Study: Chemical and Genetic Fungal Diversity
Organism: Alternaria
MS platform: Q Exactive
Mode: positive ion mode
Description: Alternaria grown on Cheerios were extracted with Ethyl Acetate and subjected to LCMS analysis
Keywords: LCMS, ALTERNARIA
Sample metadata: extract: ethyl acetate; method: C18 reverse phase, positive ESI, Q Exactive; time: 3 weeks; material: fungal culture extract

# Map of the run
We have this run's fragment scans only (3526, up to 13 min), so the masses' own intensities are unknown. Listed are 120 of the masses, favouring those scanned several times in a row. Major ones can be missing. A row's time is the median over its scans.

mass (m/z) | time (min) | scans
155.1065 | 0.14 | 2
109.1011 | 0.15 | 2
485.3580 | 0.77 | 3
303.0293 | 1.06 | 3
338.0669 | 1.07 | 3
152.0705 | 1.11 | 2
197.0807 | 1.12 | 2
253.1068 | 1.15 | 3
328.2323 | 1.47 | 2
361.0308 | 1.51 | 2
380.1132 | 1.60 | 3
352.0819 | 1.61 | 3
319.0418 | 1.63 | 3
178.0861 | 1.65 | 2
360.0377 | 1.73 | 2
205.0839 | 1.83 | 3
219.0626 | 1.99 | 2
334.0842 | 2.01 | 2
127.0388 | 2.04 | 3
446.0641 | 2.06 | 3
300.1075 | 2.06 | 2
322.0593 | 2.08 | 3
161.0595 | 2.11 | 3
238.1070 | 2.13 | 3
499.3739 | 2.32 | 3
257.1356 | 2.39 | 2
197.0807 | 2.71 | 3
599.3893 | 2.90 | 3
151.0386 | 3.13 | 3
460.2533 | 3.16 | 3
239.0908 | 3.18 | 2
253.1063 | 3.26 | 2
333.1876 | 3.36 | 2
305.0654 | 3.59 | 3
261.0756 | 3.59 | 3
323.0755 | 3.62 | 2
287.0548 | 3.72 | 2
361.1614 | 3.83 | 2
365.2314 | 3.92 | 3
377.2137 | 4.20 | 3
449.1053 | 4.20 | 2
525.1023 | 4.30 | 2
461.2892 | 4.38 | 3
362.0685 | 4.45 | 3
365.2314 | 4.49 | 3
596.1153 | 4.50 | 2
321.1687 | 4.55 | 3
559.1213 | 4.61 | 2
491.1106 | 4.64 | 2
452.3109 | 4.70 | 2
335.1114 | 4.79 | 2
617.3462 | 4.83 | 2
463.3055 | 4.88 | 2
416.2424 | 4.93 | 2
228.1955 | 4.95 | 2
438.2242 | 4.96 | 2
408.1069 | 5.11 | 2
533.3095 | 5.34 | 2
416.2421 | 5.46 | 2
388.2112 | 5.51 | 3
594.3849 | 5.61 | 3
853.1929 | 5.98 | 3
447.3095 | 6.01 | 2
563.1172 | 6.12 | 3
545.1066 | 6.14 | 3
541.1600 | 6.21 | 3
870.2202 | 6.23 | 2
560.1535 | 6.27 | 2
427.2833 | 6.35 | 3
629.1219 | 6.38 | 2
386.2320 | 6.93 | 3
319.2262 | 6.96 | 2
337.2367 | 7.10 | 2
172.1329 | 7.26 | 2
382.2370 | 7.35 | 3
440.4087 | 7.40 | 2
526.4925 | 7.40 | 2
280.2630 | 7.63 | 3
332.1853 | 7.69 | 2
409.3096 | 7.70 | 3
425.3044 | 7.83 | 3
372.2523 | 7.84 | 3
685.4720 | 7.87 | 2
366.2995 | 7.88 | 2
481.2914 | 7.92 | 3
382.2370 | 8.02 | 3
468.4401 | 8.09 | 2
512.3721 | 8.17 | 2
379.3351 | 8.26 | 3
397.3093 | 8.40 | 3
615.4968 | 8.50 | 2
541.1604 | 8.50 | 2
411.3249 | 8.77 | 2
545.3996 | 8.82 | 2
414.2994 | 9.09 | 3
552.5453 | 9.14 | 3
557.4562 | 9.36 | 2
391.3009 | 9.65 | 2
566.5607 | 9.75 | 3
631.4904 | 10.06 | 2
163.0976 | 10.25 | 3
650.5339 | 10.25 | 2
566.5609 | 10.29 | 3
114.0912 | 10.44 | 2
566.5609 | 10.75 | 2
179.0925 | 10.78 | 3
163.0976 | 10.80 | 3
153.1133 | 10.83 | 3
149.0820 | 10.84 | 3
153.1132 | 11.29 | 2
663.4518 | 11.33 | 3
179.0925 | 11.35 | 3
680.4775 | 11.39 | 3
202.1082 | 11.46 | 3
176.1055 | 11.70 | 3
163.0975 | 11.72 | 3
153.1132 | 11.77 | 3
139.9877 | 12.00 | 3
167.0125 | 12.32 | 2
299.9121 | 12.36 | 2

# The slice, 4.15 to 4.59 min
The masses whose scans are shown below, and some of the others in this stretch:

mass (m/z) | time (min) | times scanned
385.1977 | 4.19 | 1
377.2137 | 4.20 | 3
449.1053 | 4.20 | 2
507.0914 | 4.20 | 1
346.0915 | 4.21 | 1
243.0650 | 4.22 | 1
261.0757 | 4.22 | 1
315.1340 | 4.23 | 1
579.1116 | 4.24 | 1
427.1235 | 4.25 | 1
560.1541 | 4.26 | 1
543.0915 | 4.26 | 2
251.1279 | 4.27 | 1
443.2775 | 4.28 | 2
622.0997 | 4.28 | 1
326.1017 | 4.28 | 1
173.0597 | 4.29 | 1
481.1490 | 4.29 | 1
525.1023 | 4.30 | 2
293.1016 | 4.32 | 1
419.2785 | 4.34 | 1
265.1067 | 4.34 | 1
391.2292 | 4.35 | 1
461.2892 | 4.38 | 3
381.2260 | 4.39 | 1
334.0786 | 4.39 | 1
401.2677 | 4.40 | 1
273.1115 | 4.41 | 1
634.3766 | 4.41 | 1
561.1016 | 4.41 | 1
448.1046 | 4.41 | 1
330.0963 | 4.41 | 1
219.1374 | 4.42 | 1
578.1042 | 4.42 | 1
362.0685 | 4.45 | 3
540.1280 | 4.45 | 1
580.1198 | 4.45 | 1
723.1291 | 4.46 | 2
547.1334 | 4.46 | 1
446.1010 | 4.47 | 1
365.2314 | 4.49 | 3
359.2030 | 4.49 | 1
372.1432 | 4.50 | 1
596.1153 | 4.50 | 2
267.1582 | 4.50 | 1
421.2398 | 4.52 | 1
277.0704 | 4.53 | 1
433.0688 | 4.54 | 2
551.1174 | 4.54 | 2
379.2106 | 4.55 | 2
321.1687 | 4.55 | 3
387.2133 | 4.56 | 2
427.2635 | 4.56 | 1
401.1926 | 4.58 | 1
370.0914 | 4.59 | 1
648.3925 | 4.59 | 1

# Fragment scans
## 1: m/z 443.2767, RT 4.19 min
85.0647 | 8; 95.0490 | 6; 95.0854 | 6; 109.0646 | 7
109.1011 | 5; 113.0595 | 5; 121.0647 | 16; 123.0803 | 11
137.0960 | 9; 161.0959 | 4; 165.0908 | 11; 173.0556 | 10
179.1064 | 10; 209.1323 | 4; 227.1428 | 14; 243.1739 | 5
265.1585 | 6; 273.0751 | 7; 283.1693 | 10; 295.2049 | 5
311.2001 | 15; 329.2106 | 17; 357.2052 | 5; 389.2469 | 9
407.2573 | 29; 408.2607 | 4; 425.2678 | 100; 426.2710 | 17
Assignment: Likely formula C27H38O5 ([M+H]+, ion C27H39O5+). (p = 0.81).
Assigned peaks:
- 85.0647: C5H9O+
- 95.0490: C6H7O+
- 95.0854: C7H11+
- 109.0646: C7H9O+
- 109.1011: C8H13+
- 113.0595: C6H9O2+
- 121.0647: C8H9O+
- 123.0803: C8H11O+
- 137.0960: C9H13O+
- 161.0959: C11H13O+
- 165.0908: C10H13O2+
- 179.1064: C11H15O2+
- 209.1323: C16H17+
- 227.1428: C16H19O+
- 243.1739: C17H23O+
- 265.1585: C19H21O+
- 273.0751: C15H13O5+
- 283.1693: C19H23O2+
- 295.2049: C21H27O+
- 311.2001: C21H27O2+
- 329.2106: C21H29O3+
- 357.2052: C22H29O4+
- 389.2469: C27H33O2+
- 407.2573: C27H35O3+
- 425.2678: C27H37O4+
Candidates for C27H38O5 [M+H]+, with the chance of each:
- 0.13 CC1CCC2(OC1)OC1CC3C4CC=C5CC(=O)CCC5(C)C4CC(=O)C3(C)C1(O)C2C
- 0.87 something else

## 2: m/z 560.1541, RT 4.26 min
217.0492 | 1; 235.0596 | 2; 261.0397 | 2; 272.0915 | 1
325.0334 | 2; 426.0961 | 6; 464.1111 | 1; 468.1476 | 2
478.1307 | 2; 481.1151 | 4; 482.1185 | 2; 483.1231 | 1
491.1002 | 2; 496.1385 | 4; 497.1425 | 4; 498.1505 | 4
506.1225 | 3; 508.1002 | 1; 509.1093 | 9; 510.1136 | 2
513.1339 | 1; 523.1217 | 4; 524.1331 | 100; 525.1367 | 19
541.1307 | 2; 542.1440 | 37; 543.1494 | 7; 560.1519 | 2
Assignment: Likely formula C30H25NO10 ([M+H]+, ion C30H26NO10+). (p = 0.98).
Assigned peaks:
- 426.0961: C25H16NO6+
- 496.1385: C29H22NO7+
- 524.1331: C30H22NO8+
- 542.1440: C30H24NO9+
- 560.1519: C30H26NO10+ (precursor)
Candidates for C30H25NO10 [M+H]+, with the chance of each:
- 0.35 COc1cc(O)c2c(c1)C1=CC3=Nc4cc(C)c(-c5cc(OC)cc(O)c5C(=O)O)cc4OC3(O)CC1(C)OC2=O
- 0.65 something else

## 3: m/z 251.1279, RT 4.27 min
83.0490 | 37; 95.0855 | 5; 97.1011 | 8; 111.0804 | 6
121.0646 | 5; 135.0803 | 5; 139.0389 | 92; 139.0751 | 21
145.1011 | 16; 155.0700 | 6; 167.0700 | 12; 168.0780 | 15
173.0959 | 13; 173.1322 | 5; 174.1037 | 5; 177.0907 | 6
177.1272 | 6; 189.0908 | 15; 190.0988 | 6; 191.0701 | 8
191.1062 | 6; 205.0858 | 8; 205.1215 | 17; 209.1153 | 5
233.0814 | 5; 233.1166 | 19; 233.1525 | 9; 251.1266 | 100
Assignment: Likely formula C14H18O4 ([M+H]+, ion C14H19O4+). (p = 0.92).
Assigned peaks:
- 83.0490: C5H7O+
- 95.0855: C7H11+
- 97.1011: C7H13+
- 111.0804: C7H11O+
- 121.0646: C8H9O+
- 135.0803: C9H11O+
- 139.0389: C7H7O3+
- 139.0751: C8H11O2+
- 145.1011: C11H13+
- 155.0700: C8H11O3+
- 167.0700: C9H11O3+
- 168.0780: C9H12O3+•
- 173.0959: C12H13O+
- 173.1322: C13H17+
- 177.0907: C11H13O2+
- 177.1272: C12H17O+
- 189.0908: C12H13O2+
- 191.0701: C11H11O3+
- 191.1062: C12H15O2+
- 205.0858: C12H13O3+
- 205.1215: C13H17O2+
- 233.1166: C14H17O3+
- 251.1266: C14H19O4+ (precursor)

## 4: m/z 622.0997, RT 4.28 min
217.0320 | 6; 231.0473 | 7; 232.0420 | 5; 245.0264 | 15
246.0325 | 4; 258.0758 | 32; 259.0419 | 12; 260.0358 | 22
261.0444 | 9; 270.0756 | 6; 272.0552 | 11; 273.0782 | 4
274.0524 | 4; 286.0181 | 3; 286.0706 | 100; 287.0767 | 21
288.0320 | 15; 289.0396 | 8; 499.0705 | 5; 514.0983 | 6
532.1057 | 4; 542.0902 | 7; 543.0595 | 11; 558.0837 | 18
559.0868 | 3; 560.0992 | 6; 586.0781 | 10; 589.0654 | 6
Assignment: Neutral losses: 2 H2O to 586.0781, CH2O2 + H2O to 558.0837. Tentative formulas, best first: C30H24NO12S+, score 0.12. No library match.

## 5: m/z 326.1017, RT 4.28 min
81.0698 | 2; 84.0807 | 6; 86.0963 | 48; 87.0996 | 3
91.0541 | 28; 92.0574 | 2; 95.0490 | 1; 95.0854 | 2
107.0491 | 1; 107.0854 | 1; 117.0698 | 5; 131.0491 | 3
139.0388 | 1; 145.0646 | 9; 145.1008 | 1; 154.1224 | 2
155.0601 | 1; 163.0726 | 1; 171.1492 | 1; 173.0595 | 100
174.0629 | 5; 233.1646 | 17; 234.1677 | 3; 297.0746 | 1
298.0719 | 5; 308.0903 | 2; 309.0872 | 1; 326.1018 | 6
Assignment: The ion is C18H16NO5+. (p = 1.00).
Assigned peaks:
- 91.0541: C7H7+
- 117.0698: C9H9+
- 145.0646: C10H9O+
- 173.0595: C11H9O2+
- 326.1018: C18H16NO5+ (precursor)

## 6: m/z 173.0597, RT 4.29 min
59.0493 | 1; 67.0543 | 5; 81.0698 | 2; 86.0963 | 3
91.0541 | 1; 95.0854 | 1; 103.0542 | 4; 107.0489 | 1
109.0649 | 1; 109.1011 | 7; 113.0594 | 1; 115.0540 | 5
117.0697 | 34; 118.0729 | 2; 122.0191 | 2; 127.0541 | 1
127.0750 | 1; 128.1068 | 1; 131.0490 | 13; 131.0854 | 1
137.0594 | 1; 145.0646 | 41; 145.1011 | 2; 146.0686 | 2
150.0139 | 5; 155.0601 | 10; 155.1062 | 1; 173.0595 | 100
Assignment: The ion is C11H9O2+. (p = 1.00).
Assigned peaks:
- 103.0542: C8H7+
- 115.0540: C9H7+
- 117.0697: C9H9+
- 131.0490: C9H7O+
- 145.0646: C10H9O+
- 173.0595: C11H9O2+ (precursor)

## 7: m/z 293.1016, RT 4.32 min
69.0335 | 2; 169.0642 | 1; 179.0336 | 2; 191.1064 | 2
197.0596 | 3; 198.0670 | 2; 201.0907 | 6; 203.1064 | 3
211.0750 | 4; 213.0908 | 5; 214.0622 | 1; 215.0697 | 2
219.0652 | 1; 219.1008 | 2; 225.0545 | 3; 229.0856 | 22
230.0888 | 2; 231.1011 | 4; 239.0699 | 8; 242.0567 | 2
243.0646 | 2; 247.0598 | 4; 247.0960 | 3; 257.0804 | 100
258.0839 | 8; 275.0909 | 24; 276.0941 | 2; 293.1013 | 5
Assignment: [M+H]+ of Altenuene (C15H16O6); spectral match. COc1cc(O)c2c(c1)C1=CC(O)C(O)CC1(C)OC2=O.
Assigned peaks:
- 169.0642: C12H9O+
- 179.0336: C9H7O4+
- 191.1064: C12H15O2+
- 197.0596: C13H9O2+
- 201.0907: C13H13O2+
- 203.1064: C13H15O2+
- 211.0750: C14H11O2+
- 213.0908: C14H13O2+
- 215.0697: C13H11O3+
- 219.1008: C13H15O3+
- 225.0545: C14H9O3+
- 229.0856: C14H13O3+
- 231.1011: C14H15O3+
- 239.0699: C15H11O3+
- 247.0960: C14H15O4+
- 257.0804: C15H13O4+
- 275.0909: C15H15O5+
- 293.1013: C15H17O6+ (precursor)

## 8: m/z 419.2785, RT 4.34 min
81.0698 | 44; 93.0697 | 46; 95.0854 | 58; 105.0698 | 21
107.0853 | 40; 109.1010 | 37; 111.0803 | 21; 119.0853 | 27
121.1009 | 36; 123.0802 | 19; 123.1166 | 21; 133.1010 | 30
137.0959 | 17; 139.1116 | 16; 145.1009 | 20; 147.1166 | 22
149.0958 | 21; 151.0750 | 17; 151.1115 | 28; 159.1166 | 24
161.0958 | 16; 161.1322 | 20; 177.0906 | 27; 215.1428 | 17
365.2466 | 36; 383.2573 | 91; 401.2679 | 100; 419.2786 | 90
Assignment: Likely formula C25H38O5 ([M+H]+, ion C25H39O5+). (p = 0.87).
Assigned peaks:
- 81.0698: C6H9+
- 93.0697: C7H9+
- 95.0854: C7H11+
- 105.0698: C8H9+
- 107.0853: C8H11+
- 109.1010: C8H13+
- 111.0803: C7H11O+
- 119.0853: C9H11+
- 121.1009: C9H13+
- 123.0802: C8H11O+
- 123.1166: C9H15+
- 133.1010: C10H13+
- 137.0959: C9H13O+
- 139.1116: C9H15O+
- 145.1009: C11H13+
- 147.1166: C11H15+
- 149.0958: C10H13O+
- 151.0750: C9H11O2+
- 151.1115: C10H15O+
- 159.1166: C12H15+
- 161.0958: C11H13O+
- 161.1322: C12H17+
- 177.0906: C11H13O2+
- 215.1428: C15H19O+
- 365.2466: C25H33O2+
- 383.2573: C25H35O3+
- 401.2679: C25H37O4+
- 419.2786: C25H39O5+ (precursor)

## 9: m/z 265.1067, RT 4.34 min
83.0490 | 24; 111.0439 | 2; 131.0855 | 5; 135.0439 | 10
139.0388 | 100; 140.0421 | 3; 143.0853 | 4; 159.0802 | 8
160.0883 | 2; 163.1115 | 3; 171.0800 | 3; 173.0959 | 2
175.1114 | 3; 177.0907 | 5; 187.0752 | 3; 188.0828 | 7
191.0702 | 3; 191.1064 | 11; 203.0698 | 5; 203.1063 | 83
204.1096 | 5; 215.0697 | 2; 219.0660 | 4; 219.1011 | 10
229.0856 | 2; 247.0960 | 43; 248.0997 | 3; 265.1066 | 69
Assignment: The ion is C14H17O5+. (p = 1.00).
Assigned peaks:
- 83.0490: C5H7O+
- 131.0855: C10H11+
- 135.0439: C8H7O2+
- 139.0388: C7H7O3+
- 159.0802: C11H11O+
- 177.0907: C11H13O2+
- 191.1064: C12H15O2+
- 203.0698: C12H11O3+
- 203.1063: C13H15O2+
- 219.1011: C13H15O3+
- 247.0960: C14H15O4+
- 265.1066: C14H17O5+ (precursor)

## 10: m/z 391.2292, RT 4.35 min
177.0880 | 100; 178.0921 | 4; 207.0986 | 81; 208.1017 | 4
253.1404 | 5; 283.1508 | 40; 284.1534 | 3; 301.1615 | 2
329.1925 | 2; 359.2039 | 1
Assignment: C15H30N6O6, seen as [M+H]+. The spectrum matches Hexa(methoxymethyl)melamine, COCN(COC)c1nc(N(COC)COC)nc(N(COC)COC)n1 (MSI level 2).
Assigned peaks:
- 177.0880: C7H9N6+
- 207.0986: C8H11N6O+
- 301.1615: C11H21N6O4+
- 329.1925: C13H25N6O4+

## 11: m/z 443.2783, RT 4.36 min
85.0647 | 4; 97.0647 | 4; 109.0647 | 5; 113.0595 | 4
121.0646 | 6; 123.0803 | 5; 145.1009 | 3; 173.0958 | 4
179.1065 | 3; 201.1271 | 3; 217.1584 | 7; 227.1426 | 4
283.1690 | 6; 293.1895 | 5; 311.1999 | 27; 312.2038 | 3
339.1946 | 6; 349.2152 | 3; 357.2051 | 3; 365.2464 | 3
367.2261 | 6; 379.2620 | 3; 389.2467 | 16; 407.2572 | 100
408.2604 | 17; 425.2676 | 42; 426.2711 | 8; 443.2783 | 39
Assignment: The ion is C27H39O5+. (p = 1.00).
Assigned peaks:
- 85.0647: C5H9O+
- 97.0647: C6H9O+
- 109.0647: C7H9O+
- 121.0646: C8H9O+
- 123.0803: C8H11O+
- 173.0958: C12H13O+
- 217.1584: C15H21O+
- 227.1426: C16H19O+
- 283.1690: C19H23O2+
- 293.1895: C21H25O+
- 311.1999: C21H27O2+
- 339.1946: C22H27O3+
- 367.2261: C24H31O3+
- 389.2467: C27H33O2+
- 407.2572: C27H35O3+
- 425.2676: C27H37O4+
- 443.2783: C27H39O5+ (precursor)

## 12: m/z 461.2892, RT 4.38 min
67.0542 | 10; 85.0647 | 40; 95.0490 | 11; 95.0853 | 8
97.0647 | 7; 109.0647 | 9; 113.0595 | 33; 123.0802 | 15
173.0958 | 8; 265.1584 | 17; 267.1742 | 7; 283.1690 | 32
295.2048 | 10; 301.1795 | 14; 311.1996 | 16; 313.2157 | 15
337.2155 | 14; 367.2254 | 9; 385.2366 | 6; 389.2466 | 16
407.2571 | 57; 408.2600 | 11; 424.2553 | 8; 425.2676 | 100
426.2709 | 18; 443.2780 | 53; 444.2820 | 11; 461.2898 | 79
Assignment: The ion is C27H41O6+. (p = 1.00).
Assigned peaks:
- 67.0542: C5H7+
- 85.0647: C5H9O+
- 95.0490: C6H7O+
- 95.0853: C7H11+
- 97.0647: C6H9O+
- 109.0647: C7H9O+
- 113.0595: C6H9O2+
- 123.0802: C8H11O+
- 173.0958: C12H13O+
- 267.1742: C19H23O+
- 283.1690: C19H23O2+
- 295.2048: C21H27O+
- 301.1795: C19H25O3+
- 311.1996: C21H27O2+
- 313.2157: C21H29O2+
- 367.2254: C24H31O3+
- 385.2366: C24H33O4+
- 389.2466: C27H33O2+
- 407.2571: C27H35O3+
- 425.2676: C27H37O4+
- 443.2780: C27H39O5+
- 461.2898: C27H41O6+ (precursor)

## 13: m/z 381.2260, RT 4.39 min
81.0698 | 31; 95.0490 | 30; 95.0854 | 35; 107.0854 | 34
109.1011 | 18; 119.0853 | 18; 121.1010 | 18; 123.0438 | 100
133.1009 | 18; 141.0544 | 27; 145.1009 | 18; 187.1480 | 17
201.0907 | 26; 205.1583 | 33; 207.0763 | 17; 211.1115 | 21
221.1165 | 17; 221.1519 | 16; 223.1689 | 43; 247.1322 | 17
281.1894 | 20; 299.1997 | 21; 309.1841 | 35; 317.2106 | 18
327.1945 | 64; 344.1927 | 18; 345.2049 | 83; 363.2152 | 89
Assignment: The ion is C21H33O6+. (p = 0.99).
Assigned peaks:
- 81.0698: C6H9+
- 95.0490: C6H7O+
- 95.0854: C7H11+
- 107.0854: C8H11+
- 109.1011: C8H13+
- 119.0853: C9H11+
- 121.1010: C9H13+
- 123.0438: C7H7O2+
- 133.1009: C10H13+
- 141.0544: C7H9O3+
- 145.1009: C11H13+
- 187.1480: C14H19+
- 201.0907: C13H13O2+
- 205.1583: C14H21O+
- 221.1165: C13H17O3+
- 223.1689: C14H23O2+
- 247.1322: C15H19O3+
- 281.1894: C20H25O+
- 299.1997: C20H27O2+
- 309.1841: C21H25O2+
- 317.2106: C20H29O3+
- 327.1945: C21H27O3+
- 345.2049: C21H29O4+
- 363.2152: C21H31O5+

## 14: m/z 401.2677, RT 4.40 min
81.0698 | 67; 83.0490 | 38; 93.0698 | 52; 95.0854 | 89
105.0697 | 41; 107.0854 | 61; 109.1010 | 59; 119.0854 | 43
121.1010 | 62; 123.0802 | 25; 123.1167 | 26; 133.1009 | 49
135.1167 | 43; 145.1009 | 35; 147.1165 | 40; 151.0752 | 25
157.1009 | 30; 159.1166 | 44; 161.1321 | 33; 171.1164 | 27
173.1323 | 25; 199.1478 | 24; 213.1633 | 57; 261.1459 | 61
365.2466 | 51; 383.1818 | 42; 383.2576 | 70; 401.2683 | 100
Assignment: Appears at about the same time as scan 8, and the two masses fit one molecule, C25H38O5, as [M+H]+ there and [M+H-H2O]+ here. So this ion is probably C25H37O4+.
Assigned peaks:
- 81.0698: C6H9+
- 83.0490: C5H7O+
- 93.0698: C7H9+
- 95.0854: C7H11+
- 105.0697: C8H9+
- 107.0854: C8H11+
- 109.1010: C8H13+
- 119.0854: C9H11+
- 121.1010: C9H13+
- 123.0802: C8H11O+
- 123.1167: C9H15+
- 133.1009: C10H13+
- 135.1167: C10H15+
- 145.1009: C11H13+
- 147.1165: C11H15+
- 151.0752: C9H11O2+
- 157.1009: C12H13+
- 159.1166: C12H15+
- 161.1321: C12H17+
- 171.1164: C13H15+
- 173.1323: C13H17+
- 199.1478: C15H19+
- 213.1633: C16H21+
- 365.2466: C25H33O2+
- 383.2576: C25H35O3+
- 401.2683: C25H37O4+ (precursor)

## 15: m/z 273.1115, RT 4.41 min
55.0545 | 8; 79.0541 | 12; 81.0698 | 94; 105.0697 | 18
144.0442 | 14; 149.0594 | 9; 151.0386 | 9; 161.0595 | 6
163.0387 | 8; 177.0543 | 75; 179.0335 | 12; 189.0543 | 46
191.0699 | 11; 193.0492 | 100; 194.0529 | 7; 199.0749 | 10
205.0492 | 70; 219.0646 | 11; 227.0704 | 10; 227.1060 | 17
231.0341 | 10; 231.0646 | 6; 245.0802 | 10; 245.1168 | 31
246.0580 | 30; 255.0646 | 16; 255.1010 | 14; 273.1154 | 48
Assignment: The ion is C16H17O4+. (p = 1.00).
Assigned peaks:
- 55.0545: C4H7+
- 79.0541: C6H7+
- 81.0698: C6H9+
- 105.0697: C8H9+
- 149.0594: C9H9O2+
- 151.0386: C8H7O3+
- 161.0595: C10H9O2+
- 163.0387: C9H7O3+
- 177.0543: C10H9O3+
- 179.0335: C9H7O4+
- 189.0543: C11H9O3+
- 191.0699: C11H11O3+
- 193.0492: C10H9O4+
- 199.0749: C13H11O2+
- 205.0492: C11H9O4+
- 219.0646: C12H11O4+
- 227.0704: C14H11O3+
- 227.1060: C15H15O2+
- 231.0646: C13H11O4+
- 245.0802: C14H13O4+
- 245.1168: C15H17O3+
- 255.1010: C16H15O3+

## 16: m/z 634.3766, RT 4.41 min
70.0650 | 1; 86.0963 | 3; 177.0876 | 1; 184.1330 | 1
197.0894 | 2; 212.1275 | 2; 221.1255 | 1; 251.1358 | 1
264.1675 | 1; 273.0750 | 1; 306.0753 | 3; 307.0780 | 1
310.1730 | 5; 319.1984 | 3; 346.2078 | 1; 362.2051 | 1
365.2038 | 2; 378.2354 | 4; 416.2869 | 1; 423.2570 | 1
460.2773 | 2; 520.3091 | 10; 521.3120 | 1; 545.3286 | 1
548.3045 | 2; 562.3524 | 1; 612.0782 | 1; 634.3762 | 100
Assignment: Likely formula C30H53N5O8 ([M+Na]+, ion C30H53N5NaO8+). (p = 0.98).
Assigned peaks:
- 70.0650: C4H8N+
- 86.0963: C5H12N+
- 184.1330: C10H18NO2+
- 197.0894: C7H14N2NaO3+
- 212.1275: C11H18NO3+
- 221.1255: C10H18N2NaO2+
- 251.1358: C11H20N2NaO3+
- 264.1675: C12H23N3NaO2+
- 310.1730: C13H25N3NaO4+
- 319.1984: C16H28N2NaO3+
- 346.2078: C14H28N5O5+
- 362.2051: C17H29N3NaO4+
- 423.2570: C19H36N4NaO5+
- 520.3091: C24H43N5NaO6+
- 545.3286: C27H46N4NaO6+
- 548.3045: C25H43N5NaO7+
- 634.3762: C30H53N5NaO8+ (precursor)

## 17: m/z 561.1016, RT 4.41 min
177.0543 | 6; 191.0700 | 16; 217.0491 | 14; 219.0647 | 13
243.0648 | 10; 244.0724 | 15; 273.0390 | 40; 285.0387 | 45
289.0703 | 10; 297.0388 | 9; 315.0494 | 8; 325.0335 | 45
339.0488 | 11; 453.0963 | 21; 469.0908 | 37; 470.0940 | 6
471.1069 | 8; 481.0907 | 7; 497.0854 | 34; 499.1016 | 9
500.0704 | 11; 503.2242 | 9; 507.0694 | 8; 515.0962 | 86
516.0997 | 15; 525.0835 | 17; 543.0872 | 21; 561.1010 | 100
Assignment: Likely formula C29H20O12 ([M+H]+, ion C29H21O12+). (p = 0.99).
Assigned peaks:
- 177.0543: C10H9O3+
- 191.0700: C11H11O3+
- 217.0491: C12H9O4+
- 219.0647: C12H11O4+
- 243.0648: C14H11O4+
- 244.0724: C14H12O4+•
- 273.0390: C14H9O6+
- 285.0387: C15H9O6+
- 289.0703: C15H13O6+
- 297.0388: C16H9O6+
- 315.0494: C16H11O7+
- 325.0335: C17H9O7+
- 339.0488: C18H11O7+
- 453.0963: C27H17O7+
- 469.0908: C27H17O8+
- 471.1069: C27H19O8+
- 481.0907: C28H17O8+
- 497.0854: C28H17O9+
- 499.1016: C28H19O9+
- 507.0694: C29H15O9+
- 515.0962: C28H19O10+
- 561.1010: C29H21O12+ (precursor)
Candidates for C29H20O12 [M+H]+, with the chance of each:
- 0.11 Alternarlactone B, COc1cc(O)c2c(c1)C1=CC(=O)C3(O)Oc4c(O)cc5oc(=O)c6c(O)cc(OC)cc6c5c4C3C1(C)OC2=O
- 0.05 Verrulactone E, COc1cc(O)c2c(c1)C1=CC(=O)C3(O)c4c(OC)cc(O)c5c(=O)oc6cc(O)c(O)c(c6c45)C3C1(C)OC2=O
- 0.84 something else

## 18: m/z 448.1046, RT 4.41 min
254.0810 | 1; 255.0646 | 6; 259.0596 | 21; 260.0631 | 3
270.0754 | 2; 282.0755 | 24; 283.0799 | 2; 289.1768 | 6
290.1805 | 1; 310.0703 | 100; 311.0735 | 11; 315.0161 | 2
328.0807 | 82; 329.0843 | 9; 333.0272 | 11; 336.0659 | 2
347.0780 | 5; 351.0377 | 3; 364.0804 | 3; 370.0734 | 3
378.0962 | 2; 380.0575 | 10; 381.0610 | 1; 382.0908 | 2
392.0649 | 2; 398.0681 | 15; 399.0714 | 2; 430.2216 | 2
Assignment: Tentative formulas, best first: C21H22NO8S+, score 0.25. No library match.

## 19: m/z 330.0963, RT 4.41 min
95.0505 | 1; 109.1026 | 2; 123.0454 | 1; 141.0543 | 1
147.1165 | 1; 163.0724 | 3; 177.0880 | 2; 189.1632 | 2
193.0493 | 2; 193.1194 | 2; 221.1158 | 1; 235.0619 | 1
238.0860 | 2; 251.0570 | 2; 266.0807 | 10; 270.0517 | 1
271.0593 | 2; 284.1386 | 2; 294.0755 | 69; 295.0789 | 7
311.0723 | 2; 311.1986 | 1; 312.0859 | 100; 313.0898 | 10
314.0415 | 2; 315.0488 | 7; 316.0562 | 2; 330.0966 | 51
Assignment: Likely formula C17H15NO6 ([M+H]+, ion C17H16NO6+). (p = 0.85).
Assigned peaks:
- 266.0807: C16H12NO3+
- 294.0755: C17H12NO4+
- 312.0859: C17H14NO5+
- 330.0966: C17H16NO6+ (precursor)

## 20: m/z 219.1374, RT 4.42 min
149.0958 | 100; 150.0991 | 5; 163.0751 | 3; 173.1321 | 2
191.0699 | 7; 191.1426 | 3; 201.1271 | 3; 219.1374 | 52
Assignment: The ion is C14H19O2+. (p = 1.00).
Assigned peaks:
- 149.0958: C10H13O+
- 219.1374: C14H19O2+ (precursor)

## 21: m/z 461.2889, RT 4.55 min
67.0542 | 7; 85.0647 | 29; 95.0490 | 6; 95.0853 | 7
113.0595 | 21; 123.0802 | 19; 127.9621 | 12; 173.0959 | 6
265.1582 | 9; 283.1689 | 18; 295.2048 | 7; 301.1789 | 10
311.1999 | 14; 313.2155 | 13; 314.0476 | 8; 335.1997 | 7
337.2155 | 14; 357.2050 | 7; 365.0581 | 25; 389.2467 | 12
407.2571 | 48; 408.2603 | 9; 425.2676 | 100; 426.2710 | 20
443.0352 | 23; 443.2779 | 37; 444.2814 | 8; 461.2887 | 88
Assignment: The ion is C27H41O6+. (p = 1.00).
Assigned peaks:
- 67.0542: C5H7+
- 85.0647: C5H9O+
- 95.0490: C6H7O+
- 95.0853: C7H11+
- 113.0595: C6H9O2+
- 123.0802: C8H11O+
- 173.0959: C12H13O+
- 283.1689: C19H23O2+
- 295.2048: C21H27O+
- 301.1789: C19H25O3+
- 311.1999: C21H27O2+
- 313.2155: C21H29O2+
- 357.2050: C22H29O4+
- 389.2467: C27H33O2+
- 407.2571: C27H35O3+
- 425.2676: C27H37O4+
- 443.2779: C27H39O5+
- 461.2887: C27H41O6+ (precursor)

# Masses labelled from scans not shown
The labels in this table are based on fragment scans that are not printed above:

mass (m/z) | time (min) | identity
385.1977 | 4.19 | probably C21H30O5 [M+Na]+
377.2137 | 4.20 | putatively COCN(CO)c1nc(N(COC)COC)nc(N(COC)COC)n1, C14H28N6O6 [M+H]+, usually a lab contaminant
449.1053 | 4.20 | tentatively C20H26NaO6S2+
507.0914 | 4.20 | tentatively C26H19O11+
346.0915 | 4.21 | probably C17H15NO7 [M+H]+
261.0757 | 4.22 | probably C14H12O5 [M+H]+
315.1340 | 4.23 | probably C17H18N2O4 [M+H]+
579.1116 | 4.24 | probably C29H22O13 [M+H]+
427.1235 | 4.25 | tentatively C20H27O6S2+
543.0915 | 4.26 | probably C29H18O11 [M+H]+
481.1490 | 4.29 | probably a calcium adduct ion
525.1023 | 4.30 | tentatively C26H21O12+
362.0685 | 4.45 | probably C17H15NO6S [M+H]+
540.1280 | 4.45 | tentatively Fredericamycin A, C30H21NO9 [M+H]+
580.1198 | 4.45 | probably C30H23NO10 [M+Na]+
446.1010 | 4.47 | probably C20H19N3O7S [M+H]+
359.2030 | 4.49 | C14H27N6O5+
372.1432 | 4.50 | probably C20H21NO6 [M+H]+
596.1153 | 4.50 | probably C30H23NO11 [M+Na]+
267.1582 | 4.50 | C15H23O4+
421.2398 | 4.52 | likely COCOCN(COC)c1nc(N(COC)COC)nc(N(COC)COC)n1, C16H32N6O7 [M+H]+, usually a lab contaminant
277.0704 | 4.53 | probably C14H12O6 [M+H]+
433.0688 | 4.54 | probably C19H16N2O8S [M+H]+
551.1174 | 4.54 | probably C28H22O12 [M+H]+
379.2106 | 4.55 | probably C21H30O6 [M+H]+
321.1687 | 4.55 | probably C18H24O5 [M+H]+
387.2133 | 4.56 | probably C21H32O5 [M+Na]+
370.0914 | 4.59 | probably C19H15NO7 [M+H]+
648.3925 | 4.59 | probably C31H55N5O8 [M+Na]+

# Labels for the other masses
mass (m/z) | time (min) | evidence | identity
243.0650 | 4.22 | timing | probably [M+H-H2O]+ of the molecule that gives 261.0757 (C14H12O5)
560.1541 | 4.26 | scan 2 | probably C30H25NO10 [M+H]+
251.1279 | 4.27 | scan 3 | probably C14H18O4 [M+H]+
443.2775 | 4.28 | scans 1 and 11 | probably C27H38O5 [M+H]+
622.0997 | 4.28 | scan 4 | no label
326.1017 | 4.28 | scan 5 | C18H16NO5+
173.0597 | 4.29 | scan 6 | C11H9O2+
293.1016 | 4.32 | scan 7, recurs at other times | putatively Altenuene, C15H16O6 [M+H]+ (perhaps background, or a peak's tail)
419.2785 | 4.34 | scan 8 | probably C25H38O5 [M+H]+
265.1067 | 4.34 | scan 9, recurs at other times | C14H17O5+ (perhaps background, or a peak's tail)
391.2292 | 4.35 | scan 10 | putatively Hexa(methoxymethyl)melamine, C15H30N6O6 [M+H]+, usually a lab contaminant
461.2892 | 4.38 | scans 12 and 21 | C27H41O6+
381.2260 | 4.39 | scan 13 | C21H33O6+
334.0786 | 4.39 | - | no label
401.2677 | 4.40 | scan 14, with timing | probably [M+H-H2O]+ of the molecule that gives 419.2785 (C25H38O5)
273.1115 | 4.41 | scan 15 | C16H17O4+
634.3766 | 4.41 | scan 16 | probably C30H53N5O8 [M+Na]+
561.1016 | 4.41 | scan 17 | probably C29H20O12 [M+H]+
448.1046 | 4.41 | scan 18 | no label
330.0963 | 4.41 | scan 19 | probably C17H15NO6 [M+H]+
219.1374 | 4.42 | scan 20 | C14H19O2+
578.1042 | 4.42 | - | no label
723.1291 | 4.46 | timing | probably [2M+H]+ of the molecule that gives 362.0685 (C17H15NO6S)
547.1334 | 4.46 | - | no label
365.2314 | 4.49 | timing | probably [M+H]+ of the molecule that gives 387.2133 (C21H32O5)
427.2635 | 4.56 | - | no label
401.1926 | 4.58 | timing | probably [M+Na]+ of the molecule that gives 379.2106 (C21H30O6)

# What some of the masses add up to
- At 4.22 min, 2 masses probably come from one molecule, C14H12O5: 261.0757 [M+H]+ and 243.0650 [M+H-H2O]+.
- At 4.34 min, 2 masses probably come from one molecule, C25H38O5: 419.2785 [M+H]+ and 401.2677 [M+H-H2O]+.
- At 4.45 min, 2 masses probably come from one molecule, C17H15NO6S: 362.0685 [M+H]+ and 723.1291 [2M+H]+.
- At 4.55 min, 2 masses probably come from one molecule, C21H30O6: 379.2106 [M+H]+ and 401.1926 [M+Na]+.
- At 4.56 min, 2 masses probably come from one molecule, C21H32O5: 387.2133 [M+Na]+ and 365.2314 [M+H]+.